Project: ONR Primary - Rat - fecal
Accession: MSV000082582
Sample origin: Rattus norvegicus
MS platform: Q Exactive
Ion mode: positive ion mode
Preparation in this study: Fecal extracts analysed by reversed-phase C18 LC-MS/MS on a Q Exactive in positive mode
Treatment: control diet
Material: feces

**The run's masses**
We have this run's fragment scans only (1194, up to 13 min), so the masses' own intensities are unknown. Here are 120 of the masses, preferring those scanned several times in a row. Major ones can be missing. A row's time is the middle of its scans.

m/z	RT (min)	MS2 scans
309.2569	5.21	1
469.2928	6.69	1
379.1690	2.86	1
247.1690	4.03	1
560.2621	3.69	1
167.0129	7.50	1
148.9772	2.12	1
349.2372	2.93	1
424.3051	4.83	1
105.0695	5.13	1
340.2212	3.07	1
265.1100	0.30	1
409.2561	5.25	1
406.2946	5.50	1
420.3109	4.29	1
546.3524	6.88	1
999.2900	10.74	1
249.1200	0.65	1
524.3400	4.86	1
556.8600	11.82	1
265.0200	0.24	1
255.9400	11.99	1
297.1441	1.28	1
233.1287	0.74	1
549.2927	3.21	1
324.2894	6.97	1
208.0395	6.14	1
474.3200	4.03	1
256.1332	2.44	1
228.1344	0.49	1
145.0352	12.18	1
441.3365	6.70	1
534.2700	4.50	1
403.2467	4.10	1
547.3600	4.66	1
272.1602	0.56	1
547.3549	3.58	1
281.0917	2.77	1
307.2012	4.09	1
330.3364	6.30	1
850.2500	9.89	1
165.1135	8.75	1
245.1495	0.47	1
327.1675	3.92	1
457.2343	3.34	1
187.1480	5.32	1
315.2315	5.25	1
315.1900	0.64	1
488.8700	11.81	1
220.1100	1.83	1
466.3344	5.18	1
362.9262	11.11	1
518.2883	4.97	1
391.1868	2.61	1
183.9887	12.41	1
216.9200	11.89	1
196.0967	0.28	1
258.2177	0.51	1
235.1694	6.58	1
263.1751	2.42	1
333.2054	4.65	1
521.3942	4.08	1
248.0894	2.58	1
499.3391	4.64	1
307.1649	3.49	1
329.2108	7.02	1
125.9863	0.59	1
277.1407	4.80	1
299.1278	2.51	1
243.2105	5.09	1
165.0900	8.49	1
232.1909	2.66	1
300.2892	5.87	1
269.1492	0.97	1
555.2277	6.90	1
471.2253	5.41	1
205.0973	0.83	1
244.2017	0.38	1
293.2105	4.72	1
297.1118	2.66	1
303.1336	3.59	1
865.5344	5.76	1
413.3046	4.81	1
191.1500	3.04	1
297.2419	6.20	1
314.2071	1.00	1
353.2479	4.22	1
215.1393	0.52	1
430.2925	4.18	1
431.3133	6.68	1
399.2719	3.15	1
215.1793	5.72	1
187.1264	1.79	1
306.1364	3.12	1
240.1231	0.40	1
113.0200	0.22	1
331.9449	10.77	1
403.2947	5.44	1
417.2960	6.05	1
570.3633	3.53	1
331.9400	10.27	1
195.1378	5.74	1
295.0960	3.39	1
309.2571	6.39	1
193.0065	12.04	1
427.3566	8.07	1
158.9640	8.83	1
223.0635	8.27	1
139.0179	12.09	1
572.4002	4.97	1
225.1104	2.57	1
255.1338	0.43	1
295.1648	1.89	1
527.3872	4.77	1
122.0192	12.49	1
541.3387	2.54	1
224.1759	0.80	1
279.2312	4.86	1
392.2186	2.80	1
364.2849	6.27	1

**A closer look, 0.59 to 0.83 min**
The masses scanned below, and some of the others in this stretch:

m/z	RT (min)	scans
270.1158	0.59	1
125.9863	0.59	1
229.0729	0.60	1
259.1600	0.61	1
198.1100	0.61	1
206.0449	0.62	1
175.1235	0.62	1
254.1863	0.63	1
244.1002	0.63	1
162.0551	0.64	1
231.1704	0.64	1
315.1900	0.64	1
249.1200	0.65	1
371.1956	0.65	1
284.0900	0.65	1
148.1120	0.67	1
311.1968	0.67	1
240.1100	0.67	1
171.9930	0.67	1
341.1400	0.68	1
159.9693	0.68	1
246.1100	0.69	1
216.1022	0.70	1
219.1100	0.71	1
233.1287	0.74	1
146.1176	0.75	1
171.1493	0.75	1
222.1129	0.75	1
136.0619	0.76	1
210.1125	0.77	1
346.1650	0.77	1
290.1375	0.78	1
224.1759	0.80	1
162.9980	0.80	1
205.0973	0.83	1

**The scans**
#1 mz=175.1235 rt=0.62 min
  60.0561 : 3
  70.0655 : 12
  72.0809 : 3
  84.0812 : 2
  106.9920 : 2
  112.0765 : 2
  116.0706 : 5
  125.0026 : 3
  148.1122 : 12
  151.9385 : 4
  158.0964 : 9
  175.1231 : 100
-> The ion is C11H15N2+.
Fragment ions: 175.1231 = C11H15N2+ precursor; 158.0964 = C11H12N+ loss of NH3; 148.1122 = C10H14N+ loss of HCN; 84.0812 = C5H10N+ loss of C6H5N; 72.0809 = C4H10N+; 70.0655 = C4H8N+

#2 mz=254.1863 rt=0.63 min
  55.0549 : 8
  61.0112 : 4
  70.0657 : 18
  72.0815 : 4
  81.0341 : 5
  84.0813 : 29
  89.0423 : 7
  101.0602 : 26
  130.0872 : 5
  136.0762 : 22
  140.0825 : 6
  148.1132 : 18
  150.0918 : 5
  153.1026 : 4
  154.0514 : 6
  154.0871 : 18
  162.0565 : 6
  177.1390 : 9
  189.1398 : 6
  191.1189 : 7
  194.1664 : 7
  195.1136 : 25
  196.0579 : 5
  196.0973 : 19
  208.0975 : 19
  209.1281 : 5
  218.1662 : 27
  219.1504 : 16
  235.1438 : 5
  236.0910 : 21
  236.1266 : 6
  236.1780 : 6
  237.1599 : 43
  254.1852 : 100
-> The ion is C13H24N3O2+.
Fragment ions: 254.1852 = C13H24N3O2+ precursor; 237.1599 = C13H21N2O2+ loss of NH3; 219.1504 = C13H19N2O+ loss of H2O + NH3; 218.1662 = C13H20N3+ loss of 2 H2O; 209.1281 = C11H17N2O2+ loss of C2H7N; 195.1136 = C10H15N2O2+ loss of C3H9N; 191.1189 = C11H15N2O+; 177.1390 = C11H17N2+ loss of C2H7NO2; 154.0871 = C8H12NO2+; 153.1026 = C8H13N2O+; 150.0918 = C9H12NO+; 148.1132 = C10H14N+; 140.0825 = C6H10N3O+; 136.0762 = C8H10NO+; 130.0872 = C6H12NO2+; 101.0602 = C5H9O2+; 84.0813 = C5H10N+; 81.0341 = C5H5O+; 72.0815 = C4H10N+; 70.0657 = C4H8N+; 55.0549 = C4H7+

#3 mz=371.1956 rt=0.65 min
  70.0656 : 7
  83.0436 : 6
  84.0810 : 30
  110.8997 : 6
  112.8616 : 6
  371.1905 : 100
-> Small ions: 84.0810 C5H10N+, 70.0656 C4H8N+. Possible markers: 84.0810 (lysine or pipecolate immonium), 70.0656 (proline immonium).

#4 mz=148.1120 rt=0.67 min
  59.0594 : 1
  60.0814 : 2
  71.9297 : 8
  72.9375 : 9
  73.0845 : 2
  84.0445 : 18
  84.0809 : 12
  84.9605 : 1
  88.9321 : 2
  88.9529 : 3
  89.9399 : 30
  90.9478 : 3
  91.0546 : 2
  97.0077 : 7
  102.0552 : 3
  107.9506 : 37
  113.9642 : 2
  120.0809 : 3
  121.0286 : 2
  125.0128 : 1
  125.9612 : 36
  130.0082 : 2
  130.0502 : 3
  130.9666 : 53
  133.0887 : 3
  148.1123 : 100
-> Ion formula probably C10H14N+. Possibly formed in the source. Much of the strong signal is not assigned to this ion.

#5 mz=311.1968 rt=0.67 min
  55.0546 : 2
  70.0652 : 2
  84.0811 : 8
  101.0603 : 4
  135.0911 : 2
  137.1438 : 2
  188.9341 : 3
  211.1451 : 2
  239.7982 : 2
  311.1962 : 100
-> Small ions: 101.0603 C5H9O2+, 84.0811 C5H10N+, 70.0652 C4H8N+, 55.0546 C4H7+. Possible markers: 84.0811 (lysine or pipecolate immonium), 70.0652 (proline immonium).

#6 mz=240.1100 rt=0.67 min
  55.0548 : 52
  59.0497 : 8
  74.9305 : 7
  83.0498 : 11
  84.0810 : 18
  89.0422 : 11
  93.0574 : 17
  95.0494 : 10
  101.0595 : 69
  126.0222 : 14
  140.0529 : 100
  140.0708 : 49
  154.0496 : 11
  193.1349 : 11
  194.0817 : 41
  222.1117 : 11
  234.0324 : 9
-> Small ions: 95.0494 C6H7O+, 84.0810 C5H10N+, 83.0498 C5H7O+, 59.0497 C3H7O+, 55.0548 C4H7+. Possible markers: 84.0810 (lysine or pipecolate immonium).

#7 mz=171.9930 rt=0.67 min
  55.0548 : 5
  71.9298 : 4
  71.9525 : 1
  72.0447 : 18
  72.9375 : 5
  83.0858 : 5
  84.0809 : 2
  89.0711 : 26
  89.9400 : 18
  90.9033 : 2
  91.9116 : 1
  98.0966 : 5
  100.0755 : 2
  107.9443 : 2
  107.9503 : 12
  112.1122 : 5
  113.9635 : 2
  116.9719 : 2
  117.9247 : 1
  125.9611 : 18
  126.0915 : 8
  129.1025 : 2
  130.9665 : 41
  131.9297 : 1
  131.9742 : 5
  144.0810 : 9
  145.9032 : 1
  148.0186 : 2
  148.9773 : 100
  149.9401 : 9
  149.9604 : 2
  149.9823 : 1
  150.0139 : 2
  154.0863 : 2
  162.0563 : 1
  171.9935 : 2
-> Reads as inorganic or metal-containing ion.

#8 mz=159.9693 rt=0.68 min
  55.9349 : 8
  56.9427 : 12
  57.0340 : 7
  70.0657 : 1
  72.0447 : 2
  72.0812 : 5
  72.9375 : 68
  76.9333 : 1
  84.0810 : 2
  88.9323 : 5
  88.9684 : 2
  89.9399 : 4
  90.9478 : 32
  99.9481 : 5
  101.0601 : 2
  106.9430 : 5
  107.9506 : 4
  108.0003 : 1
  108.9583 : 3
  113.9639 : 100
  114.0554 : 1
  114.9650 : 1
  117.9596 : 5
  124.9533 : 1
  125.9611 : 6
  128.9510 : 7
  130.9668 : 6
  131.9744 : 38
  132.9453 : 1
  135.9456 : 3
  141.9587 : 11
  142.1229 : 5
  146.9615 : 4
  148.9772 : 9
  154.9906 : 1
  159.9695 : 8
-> Reads as inorganic or metal-containing ion.

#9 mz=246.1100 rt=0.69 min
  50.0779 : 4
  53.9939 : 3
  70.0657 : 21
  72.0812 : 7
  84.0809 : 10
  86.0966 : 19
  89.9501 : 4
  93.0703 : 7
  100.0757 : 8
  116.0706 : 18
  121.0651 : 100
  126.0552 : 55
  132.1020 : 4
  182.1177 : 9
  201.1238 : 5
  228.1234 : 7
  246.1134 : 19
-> The ion is C14H16NO3+.
Fragment ions: 246.1134 = C14H16NO3+ precursor; 126.0552 = C6H8NO2+; 121.0651 = C8H9O+; 116.0706 = C5H10NO2+; 100.0757 = C5H10NO+; 93.0703 = C7H9+; 84.0809 = C5H10N+; 72.0812 = C4H10N+; 70.0657 = C4H8N+

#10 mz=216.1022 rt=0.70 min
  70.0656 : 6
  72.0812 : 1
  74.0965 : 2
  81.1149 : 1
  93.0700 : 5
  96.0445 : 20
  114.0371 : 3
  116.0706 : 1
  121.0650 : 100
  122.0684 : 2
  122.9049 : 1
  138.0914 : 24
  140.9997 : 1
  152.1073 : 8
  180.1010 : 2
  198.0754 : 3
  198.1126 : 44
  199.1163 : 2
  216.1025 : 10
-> Ion formula probably C13H14NO2+.
Fragment ions: 216.1025 = C13H14NO2+ precursor; 121.0650 = C8H9O+ loss of C5H5NO; 96.0445 = C5H6NO+; 93.0700 = C7H9+; 70.0656 = C4H8N+

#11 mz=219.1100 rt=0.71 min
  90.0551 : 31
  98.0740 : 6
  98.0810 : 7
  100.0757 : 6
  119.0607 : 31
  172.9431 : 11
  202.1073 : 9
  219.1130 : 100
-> Small ions: 100.0757 C5H10NO+, 90.0551 C3H8NO2+.

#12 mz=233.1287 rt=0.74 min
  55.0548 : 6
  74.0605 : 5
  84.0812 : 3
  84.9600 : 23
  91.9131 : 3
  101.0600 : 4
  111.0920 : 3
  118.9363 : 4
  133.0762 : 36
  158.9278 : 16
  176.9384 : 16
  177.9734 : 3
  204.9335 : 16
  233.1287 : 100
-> Ion formula probably C13H17N2O2+. This scan alone may not settle the call.

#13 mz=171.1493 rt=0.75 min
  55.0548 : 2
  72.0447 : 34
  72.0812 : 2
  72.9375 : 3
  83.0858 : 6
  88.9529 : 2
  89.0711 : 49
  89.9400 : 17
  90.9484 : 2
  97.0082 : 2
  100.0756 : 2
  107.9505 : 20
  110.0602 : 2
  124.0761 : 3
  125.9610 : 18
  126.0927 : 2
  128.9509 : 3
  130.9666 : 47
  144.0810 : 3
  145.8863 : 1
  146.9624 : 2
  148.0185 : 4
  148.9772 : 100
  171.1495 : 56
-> Ion formula probably C9H19N2O+. Much of the strong signal is not assigned to this ion.

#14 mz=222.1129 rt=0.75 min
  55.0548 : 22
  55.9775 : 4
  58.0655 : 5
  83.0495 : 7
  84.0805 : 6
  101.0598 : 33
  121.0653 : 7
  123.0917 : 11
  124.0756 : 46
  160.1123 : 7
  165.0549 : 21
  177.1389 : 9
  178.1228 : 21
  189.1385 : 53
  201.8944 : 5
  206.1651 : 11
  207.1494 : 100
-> The ion is C12H16NO3+. This scan alone may not settle the call. Much of the strong signal is not assigned to this ion.

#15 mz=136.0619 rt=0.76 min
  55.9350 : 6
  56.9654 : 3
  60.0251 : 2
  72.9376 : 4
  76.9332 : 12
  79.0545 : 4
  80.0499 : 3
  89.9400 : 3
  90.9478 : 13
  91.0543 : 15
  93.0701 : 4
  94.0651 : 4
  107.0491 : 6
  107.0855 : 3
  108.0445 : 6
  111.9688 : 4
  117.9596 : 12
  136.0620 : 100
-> Reads as inorganic or metal-containing ion. This scan alone may not settle the call.

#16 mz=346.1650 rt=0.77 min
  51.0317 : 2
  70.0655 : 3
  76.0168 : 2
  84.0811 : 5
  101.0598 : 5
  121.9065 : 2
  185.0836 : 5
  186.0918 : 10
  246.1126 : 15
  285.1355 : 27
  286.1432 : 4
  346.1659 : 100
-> Ion formula probably C19H24NO5+. This scan alone may not settle the call.
Fragment ions: 346.1659 = C19H24NO5+ precursor; 286.1432 = C17H20NO3+ loss of C2H4O2; 285.1355 = C17H19NO3+•; 246.1126 = C14H16NO3+; 186.0918 = C12H12NO+; 185.0836 = C12H11NO+•; 101.0598 = C5H9O2+; 84.0811 = C5H10N+; 70.0655 = C4H8N+

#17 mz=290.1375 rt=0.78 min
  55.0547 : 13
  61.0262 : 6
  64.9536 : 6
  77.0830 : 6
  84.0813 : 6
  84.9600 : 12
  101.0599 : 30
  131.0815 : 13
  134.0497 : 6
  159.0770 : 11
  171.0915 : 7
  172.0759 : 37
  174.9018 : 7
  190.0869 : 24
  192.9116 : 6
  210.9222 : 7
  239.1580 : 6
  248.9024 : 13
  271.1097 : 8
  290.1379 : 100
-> Ion formula probably C16H20NO4+.

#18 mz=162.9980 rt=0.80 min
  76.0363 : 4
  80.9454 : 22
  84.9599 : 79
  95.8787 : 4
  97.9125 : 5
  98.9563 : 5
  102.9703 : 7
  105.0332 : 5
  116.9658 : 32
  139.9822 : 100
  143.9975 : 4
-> Reads as inorganic or metal-containing ion. This scan alone may not settle the call.

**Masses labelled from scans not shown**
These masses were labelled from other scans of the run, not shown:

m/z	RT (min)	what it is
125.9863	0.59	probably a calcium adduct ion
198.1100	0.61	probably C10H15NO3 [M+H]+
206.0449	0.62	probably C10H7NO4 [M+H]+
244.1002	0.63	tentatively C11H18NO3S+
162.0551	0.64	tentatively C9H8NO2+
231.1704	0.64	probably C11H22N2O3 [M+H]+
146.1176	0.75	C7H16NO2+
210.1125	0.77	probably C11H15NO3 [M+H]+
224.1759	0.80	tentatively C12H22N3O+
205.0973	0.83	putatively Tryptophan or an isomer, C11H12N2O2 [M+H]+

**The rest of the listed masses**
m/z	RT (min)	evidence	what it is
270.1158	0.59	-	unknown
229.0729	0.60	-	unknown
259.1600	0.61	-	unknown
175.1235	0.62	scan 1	C11H15N2+
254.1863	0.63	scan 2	C13H24N3O2+
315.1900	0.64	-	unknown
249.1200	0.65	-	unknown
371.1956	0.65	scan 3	unknown
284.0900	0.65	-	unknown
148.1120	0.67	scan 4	tentatively C10H14N+ (the spectrum may be mixed)
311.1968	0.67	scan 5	unknown
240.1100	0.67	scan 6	unknown
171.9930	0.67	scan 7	probably an inorganic or metal-containing ion
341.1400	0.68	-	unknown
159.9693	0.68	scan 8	probably an inorganic or metal-containing ion
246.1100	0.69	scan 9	C14H16NO3+
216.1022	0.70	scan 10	tentatively C13H14NO2+
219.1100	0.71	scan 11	unknown
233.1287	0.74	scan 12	tentatively C13H17N2O2+
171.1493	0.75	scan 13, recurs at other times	tentatively C9H19N2O+ (the spectrum may be mixed) (perhaps background, or a peak's tail)
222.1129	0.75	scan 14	probably C12H16NO3+ (the spectrum may be mixed)
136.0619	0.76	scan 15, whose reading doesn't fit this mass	unknown
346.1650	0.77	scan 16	tentatively C19H24NO5+
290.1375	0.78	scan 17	tentatively C16H20NO4+
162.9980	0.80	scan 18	probably an inorganic or metal-containing ion